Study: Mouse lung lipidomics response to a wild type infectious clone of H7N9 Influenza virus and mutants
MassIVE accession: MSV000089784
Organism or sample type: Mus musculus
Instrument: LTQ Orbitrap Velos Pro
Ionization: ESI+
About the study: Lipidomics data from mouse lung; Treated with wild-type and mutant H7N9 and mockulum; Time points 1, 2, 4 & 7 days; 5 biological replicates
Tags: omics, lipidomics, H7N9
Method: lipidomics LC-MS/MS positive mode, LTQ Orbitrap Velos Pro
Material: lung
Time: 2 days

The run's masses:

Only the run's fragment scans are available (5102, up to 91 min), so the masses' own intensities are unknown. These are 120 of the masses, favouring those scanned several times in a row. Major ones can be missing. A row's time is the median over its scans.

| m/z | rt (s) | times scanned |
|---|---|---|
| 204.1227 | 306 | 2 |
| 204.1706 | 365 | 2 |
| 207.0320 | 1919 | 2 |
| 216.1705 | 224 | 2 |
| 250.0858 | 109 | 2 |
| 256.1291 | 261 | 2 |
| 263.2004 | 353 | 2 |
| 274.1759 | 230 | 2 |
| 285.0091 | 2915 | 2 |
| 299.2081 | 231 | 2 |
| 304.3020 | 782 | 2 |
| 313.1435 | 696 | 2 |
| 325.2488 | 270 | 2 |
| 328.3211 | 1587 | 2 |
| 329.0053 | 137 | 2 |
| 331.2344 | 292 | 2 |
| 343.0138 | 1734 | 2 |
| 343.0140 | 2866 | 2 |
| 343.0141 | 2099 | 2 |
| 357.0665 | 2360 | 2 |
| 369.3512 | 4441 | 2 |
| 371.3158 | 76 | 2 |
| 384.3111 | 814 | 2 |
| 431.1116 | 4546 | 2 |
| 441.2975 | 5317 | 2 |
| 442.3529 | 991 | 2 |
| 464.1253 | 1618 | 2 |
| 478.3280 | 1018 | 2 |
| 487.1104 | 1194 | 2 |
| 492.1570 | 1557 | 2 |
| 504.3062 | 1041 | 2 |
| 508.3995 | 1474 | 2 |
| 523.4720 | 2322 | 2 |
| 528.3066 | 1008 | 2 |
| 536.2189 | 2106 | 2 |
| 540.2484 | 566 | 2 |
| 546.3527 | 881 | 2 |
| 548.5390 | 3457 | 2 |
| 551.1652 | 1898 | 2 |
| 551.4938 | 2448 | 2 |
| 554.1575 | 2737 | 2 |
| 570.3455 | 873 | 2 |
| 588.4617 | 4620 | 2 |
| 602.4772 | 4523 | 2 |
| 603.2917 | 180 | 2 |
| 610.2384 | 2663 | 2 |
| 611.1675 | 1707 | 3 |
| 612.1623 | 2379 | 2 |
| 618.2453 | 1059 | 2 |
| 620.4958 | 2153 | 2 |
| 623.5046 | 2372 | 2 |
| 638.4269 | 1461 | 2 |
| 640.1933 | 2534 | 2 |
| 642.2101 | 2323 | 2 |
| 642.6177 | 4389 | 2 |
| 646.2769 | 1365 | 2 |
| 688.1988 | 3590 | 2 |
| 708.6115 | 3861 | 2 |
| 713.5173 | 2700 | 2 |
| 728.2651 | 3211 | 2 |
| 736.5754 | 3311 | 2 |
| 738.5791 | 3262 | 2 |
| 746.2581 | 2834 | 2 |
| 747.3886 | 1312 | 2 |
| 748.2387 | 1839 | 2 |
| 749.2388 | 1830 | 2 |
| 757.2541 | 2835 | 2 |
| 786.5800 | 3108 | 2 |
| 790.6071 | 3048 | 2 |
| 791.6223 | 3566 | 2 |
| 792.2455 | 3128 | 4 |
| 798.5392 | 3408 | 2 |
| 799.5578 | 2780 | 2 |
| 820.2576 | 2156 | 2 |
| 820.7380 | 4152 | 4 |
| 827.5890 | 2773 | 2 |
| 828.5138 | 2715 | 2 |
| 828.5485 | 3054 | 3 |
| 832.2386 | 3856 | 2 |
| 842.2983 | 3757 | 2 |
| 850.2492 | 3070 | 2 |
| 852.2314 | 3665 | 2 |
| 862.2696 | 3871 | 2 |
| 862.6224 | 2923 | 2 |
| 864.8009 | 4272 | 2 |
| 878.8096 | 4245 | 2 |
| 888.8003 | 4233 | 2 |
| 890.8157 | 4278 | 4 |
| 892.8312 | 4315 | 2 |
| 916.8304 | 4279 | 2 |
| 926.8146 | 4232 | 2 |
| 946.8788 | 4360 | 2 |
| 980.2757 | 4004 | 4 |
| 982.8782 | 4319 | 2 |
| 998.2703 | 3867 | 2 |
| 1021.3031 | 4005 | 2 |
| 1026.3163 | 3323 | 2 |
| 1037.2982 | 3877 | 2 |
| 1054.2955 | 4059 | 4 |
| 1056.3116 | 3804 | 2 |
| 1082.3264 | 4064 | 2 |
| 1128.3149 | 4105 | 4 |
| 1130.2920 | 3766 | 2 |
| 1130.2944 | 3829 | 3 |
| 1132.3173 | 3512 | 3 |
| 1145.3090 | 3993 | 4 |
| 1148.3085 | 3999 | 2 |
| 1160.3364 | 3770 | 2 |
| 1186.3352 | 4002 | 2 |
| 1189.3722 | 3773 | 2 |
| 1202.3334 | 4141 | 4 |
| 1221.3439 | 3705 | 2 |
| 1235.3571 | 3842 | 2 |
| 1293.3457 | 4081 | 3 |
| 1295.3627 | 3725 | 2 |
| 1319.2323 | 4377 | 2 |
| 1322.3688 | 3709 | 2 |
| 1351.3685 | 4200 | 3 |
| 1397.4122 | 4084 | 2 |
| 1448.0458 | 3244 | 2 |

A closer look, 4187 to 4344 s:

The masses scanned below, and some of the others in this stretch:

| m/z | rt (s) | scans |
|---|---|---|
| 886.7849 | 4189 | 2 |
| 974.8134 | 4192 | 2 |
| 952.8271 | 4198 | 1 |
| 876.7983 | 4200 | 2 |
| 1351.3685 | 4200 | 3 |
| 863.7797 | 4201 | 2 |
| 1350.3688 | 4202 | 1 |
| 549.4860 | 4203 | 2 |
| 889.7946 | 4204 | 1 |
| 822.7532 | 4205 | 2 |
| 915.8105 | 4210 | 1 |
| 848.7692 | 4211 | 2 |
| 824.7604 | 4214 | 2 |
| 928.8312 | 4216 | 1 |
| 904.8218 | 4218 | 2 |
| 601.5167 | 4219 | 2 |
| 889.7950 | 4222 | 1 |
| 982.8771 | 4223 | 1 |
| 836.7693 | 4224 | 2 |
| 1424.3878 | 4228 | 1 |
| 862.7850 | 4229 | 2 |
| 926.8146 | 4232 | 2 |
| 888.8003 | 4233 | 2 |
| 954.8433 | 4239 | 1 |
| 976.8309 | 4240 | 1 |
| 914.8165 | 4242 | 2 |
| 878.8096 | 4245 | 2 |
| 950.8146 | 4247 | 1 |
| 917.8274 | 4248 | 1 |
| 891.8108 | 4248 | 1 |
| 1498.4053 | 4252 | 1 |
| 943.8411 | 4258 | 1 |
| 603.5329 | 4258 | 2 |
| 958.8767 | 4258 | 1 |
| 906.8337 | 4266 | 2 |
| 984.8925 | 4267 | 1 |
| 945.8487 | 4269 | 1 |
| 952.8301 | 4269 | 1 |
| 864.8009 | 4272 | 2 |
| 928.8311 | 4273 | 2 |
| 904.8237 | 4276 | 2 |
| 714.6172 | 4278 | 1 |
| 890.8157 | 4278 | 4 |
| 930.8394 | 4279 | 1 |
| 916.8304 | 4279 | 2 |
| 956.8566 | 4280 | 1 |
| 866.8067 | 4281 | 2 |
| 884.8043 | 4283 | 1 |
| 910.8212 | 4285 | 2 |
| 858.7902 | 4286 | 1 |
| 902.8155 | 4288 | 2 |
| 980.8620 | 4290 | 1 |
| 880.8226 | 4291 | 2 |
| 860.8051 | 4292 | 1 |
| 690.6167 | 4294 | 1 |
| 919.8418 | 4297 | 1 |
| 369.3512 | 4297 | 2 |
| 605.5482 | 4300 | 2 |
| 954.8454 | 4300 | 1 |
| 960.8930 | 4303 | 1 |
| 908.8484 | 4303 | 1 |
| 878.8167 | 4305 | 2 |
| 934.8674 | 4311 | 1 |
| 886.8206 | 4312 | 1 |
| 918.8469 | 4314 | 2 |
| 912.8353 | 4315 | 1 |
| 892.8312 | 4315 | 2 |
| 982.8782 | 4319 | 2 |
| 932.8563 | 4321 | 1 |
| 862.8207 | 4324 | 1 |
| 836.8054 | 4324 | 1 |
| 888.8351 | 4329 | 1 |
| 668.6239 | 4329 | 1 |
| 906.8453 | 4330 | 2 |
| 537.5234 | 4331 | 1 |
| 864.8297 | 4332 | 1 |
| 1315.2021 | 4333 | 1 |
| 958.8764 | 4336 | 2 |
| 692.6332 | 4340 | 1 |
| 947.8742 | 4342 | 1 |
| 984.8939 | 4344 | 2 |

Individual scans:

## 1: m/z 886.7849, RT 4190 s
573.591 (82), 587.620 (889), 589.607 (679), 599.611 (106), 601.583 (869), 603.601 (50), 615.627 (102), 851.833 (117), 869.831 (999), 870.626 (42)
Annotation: Tentative composition C56H104NO6+. A better scan would help confirm this.

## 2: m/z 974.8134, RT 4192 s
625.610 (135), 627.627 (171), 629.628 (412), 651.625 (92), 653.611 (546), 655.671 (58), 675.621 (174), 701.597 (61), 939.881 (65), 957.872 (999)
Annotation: Composition C63H108NO6+; not identified further. A better scan would help confirm this.

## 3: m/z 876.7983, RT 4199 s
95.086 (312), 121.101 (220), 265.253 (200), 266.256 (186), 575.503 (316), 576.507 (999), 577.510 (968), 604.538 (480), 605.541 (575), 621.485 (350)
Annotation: Composition C55H106NO6+; not identified further.

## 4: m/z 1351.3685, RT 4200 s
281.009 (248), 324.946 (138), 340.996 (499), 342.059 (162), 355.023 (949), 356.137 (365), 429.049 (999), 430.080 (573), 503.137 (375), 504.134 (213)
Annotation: Reads as siloxane background ion. A better scan would help confirm this. Estimated probability 0.93.

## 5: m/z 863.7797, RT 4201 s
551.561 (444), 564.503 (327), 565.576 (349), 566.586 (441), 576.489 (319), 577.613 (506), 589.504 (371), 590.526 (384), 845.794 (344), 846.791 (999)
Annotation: Composition C53H103N2O6+; not identified further. This ion alone may not settle the call.

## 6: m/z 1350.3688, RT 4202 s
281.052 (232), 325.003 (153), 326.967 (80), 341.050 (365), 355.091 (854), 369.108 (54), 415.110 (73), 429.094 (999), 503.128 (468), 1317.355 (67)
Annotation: Reads as siloxane background ion. A better scan would help confirm this. Estimated probability 0.93.

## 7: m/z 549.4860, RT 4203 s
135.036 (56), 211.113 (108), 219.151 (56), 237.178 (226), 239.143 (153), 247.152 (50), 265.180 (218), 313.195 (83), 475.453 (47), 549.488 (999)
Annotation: Composition C35H65O4+; not identified further. A better scan would help confirm this.

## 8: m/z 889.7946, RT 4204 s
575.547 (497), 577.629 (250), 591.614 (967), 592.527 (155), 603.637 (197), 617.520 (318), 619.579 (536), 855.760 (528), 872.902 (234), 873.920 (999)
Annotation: Tentative composition C55H105N2O6+. This ion alone may not settle the call.

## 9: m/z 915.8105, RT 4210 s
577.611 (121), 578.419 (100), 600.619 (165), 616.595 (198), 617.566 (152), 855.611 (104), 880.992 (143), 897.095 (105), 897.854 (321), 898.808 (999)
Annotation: Tentative composition C57H107N2O6+. This ion alone may not settle the call.

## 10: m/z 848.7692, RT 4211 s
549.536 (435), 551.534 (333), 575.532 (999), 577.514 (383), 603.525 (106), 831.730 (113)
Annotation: Composition C53H102NO6+; not identified further.

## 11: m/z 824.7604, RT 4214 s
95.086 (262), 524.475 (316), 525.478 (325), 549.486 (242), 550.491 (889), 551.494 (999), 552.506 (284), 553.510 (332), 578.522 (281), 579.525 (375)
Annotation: Tentative composition C51H100NO6+. What was isolated is the M+2 isotope of that ion.

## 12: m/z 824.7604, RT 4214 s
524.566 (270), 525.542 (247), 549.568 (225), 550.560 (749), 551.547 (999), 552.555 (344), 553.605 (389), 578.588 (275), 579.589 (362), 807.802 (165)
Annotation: Tentative composition C51H100NO6+. What was isolated is the M+2 isotope of that ion.

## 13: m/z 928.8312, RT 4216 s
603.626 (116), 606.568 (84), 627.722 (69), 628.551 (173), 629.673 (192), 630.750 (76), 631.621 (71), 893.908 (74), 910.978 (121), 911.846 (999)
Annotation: Tentative composition C59H110NO6+. Much of the strong signal is not assigned to this ion.

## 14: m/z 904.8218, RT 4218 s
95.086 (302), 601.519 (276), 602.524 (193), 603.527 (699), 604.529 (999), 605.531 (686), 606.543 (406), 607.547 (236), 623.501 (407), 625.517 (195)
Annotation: Small ions: 95.086 C7H11+. No confident formula. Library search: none.

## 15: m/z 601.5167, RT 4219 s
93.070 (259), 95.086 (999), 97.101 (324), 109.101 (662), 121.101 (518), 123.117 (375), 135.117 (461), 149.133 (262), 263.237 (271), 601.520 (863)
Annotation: Likely formula C39H70O5 ([M+H-H2O]+, ion C39H69O4+). Estimated probability 0.85.
Peak formulas, by exact mass: 601.520 = C39H69O4+ (precursor) | 263.237 = C18H31O+ | 149.133 = C11H17+ | 135.117 = C10H15+ | 123.117 = C9H15+ | 121.101 = C9H13+ | 109.101 = C8H13+ | 97.101 = C7H13+ | 95.086 = C7H11+ | 93.070 = C7H9+

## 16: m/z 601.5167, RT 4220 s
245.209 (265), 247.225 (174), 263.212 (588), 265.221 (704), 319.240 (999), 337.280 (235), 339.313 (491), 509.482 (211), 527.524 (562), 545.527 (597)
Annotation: Tentative composition C39H69O4+. A better scan would help confirm this.

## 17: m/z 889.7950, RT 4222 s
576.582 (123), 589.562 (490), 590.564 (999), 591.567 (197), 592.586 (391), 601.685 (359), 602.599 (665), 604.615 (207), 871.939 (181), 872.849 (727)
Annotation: Tentative composition C55H105N2O6+. This ion alone may not settle the call.

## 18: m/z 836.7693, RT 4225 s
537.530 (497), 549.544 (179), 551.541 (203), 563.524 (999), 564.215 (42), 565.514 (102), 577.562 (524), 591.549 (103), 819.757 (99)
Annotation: Tentative composition C52H102NO6+.

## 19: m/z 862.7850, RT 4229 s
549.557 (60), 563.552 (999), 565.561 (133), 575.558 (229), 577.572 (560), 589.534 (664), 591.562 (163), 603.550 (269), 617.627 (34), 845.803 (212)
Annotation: Tentative composition C54H104NO6+.

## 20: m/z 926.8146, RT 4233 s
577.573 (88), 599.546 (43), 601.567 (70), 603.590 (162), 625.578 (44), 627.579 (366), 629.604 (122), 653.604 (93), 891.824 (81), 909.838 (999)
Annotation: Composition C59H108NO6+; not identified further. A better scan would help confirm this. Much of the strong signal is not assigned to this ion.

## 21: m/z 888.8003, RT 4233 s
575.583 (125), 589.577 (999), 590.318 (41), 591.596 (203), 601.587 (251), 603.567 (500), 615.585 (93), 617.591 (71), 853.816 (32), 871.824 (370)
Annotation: Composition C56H106NO6+; not identified further. A better scan would help confirm this.

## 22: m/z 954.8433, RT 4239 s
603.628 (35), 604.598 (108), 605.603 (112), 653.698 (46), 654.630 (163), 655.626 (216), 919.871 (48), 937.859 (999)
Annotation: Tentative composition C61H112NO6+. A better scan would help confirm this. Much of the strong signal is not assigned to this ion.

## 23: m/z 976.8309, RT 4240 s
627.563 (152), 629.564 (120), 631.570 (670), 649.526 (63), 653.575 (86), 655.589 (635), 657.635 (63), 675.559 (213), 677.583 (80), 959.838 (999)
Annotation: Composition C63H110NO6+; not identified further. Estimated probability 0.93.
Peak formulas, by exact mass: 657.635 = C48H81+ | 655.589 = C40H79O6+ | 631.570 = C44H73NO+• | 629.564 = C45H73O+

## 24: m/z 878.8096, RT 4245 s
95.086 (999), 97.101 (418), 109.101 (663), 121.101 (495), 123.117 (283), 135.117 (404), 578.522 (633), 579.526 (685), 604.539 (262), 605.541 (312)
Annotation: Tentative composition C55H106NO6+. What was isolated is the M+2 isotope of that ion. Estimated probability 0.52.

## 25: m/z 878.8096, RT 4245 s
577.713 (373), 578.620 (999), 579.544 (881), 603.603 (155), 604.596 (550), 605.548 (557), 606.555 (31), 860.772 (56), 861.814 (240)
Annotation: Tentative composition C55H106NO6+. What was isolated is the M+2 isotope of that ion.

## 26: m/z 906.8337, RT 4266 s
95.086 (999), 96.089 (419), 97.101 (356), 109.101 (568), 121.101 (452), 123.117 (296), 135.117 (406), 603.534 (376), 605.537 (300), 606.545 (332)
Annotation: Small ions: 135.117 C10H15+, 123.117 C9H15+, 121.101 C9H13+, 109.101 C8H13+, 97.101 C7H13+, 95.086 C7H11+. No confident formula. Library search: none.

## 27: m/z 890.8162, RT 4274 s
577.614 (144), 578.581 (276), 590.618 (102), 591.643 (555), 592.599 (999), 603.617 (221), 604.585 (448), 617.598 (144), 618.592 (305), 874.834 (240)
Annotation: Tentative composition C56H108NO6+.

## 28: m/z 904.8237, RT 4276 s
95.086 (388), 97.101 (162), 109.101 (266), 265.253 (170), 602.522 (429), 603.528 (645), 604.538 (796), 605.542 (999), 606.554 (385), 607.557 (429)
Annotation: Composition C57H108NO6+; not identified further. What was isolated is the M+2 isotope of that ion.

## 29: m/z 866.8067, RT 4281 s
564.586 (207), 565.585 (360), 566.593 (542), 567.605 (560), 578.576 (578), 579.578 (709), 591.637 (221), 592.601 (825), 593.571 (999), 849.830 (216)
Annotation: Composition C54H106NO6+; not identified further. What was isolated is the M+2 isotope of that ion.

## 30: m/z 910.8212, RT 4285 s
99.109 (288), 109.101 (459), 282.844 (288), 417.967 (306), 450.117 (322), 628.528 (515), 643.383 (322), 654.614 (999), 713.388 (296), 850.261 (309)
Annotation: Composition C59H108NO5+; not identified further. A better scan would help confirm this.

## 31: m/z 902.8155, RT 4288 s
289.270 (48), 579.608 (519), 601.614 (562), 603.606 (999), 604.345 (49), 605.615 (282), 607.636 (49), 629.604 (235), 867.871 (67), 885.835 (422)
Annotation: Tentative composition C57H108NO6+. Estimated probability 0.83.
Peak formulas, by exact mass: 603.606 = C41H79O2+ | 579.608 = C39H79O2+

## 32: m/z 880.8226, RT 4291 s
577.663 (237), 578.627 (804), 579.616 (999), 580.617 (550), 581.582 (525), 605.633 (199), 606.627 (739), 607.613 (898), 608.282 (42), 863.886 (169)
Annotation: Tentative composition C55H108NO6+. What was isolated is the M+2 isotope of that ion.

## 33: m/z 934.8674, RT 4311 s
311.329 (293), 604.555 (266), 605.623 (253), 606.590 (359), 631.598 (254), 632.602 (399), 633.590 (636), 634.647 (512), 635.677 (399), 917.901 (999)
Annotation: Tentative composition C59H114NO6+. What was isolated is the M+2 isotope of that ion.

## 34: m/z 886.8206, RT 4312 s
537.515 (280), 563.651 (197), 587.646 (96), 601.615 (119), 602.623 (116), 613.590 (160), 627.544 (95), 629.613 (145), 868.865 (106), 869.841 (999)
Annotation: Tentative composition C57H108NO5+. This ion alone may not settle the call.

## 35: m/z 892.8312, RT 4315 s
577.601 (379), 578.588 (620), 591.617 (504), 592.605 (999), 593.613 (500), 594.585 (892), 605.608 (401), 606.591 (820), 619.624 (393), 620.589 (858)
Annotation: Tentative composition C56H110NO6+.

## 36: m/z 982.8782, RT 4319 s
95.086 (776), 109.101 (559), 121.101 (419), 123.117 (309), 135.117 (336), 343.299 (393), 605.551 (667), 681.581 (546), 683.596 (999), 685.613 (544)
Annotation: triacylglycerol; TG 60:5; C63H112O6; [M+NH4]+. Sum composition; the individual chains are not resolved.
Peak formulas, by exact mass: 685.613 = C45H81O4+ | 683.596 = C45H79O4+ | 681.581 = C45H77O4+ | 605.551 = C39H73O4+ | 343.299 = C24H39O+ | 135.117 = C10H15+ | 123.117 = C9H15+ | 121.101 = C9H13+ | 109.101 = C8H13+ | 95.086 = C7H11+

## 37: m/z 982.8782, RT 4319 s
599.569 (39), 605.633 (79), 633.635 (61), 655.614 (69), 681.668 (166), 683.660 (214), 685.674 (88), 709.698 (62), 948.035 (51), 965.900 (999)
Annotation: Composition C63H116NO6+; not identified further. A better scan would help confirm this. Much of the strong signal is not assigned to this ion.

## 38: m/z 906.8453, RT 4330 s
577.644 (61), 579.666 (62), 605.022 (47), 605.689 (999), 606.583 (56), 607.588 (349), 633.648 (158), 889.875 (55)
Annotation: Composition C57H112NO6+; not identified further. A better scan would help confirm this.

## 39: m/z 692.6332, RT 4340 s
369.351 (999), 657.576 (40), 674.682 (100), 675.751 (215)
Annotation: Level 3: CE 20:3 | C47H78O2 | [M+NH4]+.
Peak formulas, by exact mass: 369.351 = C27H45+

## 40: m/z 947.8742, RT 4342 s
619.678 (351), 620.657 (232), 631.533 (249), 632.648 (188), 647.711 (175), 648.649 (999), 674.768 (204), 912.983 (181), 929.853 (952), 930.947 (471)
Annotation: Tentative composition C59H115N2O6+. This ion alone may not settle the call.

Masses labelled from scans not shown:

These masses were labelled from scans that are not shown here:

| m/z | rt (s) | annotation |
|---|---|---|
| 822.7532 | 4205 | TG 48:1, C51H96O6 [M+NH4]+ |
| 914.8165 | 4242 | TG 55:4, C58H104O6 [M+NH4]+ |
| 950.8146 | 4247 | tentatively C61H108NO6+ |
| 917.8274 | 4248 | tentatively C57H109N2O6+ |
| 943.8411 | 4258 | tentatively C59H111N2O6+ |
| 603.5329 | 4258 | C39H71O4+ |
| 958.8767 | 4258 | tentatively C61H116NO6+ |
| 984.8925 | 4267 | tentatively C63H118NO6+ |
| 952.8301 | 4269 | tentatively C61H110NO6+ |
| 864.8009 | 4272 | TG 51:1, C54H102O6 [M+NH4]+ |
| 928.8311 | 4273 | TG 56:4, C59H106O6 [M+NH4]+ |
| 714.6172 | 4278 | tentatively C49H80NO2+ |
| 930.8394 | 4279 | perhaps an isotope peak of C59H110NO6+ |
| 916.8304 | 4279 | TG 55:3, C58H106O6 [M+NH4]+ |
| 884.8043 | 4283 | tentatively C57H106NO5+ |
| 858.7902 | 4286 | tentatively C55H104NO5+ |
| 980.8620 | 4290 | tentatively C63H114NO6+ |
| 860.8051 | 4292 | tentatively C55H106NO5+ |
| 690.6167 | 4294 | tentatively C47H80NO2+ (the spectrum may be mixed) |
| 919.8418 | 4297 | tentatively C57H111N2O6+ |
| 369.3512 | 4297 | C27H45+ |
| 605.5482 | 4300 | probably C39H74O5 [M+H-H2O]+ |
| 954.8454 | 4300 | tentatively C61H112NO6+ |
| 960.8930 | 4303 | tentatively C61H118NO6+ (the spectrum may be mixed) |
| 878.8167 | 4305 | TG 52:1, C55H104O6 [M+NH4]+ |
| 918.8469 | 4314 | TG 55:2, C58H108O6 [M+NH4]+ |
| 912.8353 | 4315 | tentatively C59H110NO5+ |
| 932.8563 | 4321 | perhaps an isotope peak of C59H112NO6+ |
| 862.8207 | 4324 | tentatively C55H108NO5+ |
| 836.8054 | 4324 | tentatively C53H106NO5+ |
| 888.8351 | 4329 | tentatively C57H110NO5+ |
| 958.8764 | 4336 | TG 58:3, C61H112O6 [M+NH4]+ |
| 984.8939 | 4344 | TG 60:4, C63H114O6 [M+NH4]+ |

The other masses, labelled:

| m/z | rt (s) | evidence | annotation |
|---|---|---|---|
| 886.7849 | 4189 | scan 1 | tentatively C56H104NO6+ |
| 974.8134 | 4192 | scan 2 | probably C63H108NO6+ |
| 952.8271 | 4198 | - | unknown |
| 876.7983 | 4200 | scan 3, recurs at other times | probably C55H106NO6+ (perhaps background, or a peak's tail) |
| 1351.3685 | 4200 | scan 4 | probably a siloxane background ion |
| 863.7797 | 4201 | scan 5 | probably C53H103N2O6+ |
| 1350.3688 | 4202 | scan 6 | probably a siloxane background ion |
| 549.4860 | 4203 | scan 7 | probably C35H65O4+ |
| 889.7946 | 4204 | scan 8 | tentatively C55H105N2O6+ |
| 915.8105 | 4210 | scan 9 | tentatively C57H107N2O6+ |
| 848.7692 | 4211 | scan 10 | probably C53H102NO6+ |
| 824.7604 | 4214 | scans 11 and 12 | perhaps an isotope peak of C51H100NO6+ |
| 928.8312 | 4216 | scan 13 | tentatively C59H110NO6+ (the spectrum may be mixed) |
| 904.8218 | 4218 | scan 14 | unknown |
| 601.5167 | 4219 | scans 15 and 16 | probably C39H70O5 [M+H-H2O]+ |
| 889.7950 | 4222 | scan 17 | tentatively C55H105N2O6+ |
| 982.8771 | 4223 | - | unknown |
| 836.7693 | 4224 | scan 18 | tentatively C52H102NO6+ |
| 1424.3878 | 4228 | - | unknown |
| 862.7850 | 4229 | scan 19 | tentatively C54H104NO6+ |
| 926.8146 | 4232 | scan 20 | probably C59H108NO6+ (the spectrum may be mixed) |
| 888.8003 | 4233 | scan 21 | probably C56H106NO6+ |
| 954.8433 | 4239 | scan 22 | tentatively C61H112NO6+ (the spectrum may be mixed) |
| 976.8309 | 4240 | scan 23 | C63H110NO6+ |
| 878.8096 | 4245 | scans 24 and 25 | perhaps an isotope peak of C55H106NO6+ |
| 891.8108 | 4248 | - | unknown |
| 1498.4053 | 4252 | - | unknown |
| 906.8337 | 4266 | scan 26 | unknown |
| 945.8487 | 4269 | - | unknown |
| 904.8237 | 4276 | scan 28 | perhaps an isotope peak of C57H108NO6+ |
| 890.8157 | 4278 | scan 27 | tentatively C56H108NO6+ |
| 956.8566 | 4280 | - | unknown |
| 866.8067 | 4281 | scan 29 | perhaps an isotope peak of C54H106NO6+ |
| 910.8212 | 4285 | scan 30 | probably C59H108NO5+ |
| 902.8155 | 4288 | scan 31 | tentatively C57H108NO6+ |
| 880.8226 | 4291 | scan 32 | perhaps an isotope peak of C55H108NO6+ |
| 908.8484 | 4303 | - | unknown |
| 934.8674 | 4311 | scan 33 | perhaps an isotope peak of C59H114NO6+ |
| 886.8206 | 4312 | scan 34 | tentatively C57H108NO5+ |
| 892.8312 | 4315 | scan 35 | tentatively C56H110NO6+ |
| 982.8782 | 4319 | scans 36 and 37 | TG 60:5, C63H112O6 [M+NH4]+ |
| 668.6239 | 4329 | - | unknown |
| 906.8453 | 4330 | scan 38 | probably C57H112NO6+ |
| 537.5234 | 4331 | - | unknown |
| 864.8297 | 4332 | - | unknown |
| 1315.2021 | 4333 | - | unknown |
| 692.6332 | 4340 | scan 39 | CE 20:3, C47H78O2 [M+NH4]+ |
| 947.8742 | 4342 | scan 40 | tentatively C59H115N2O6+ |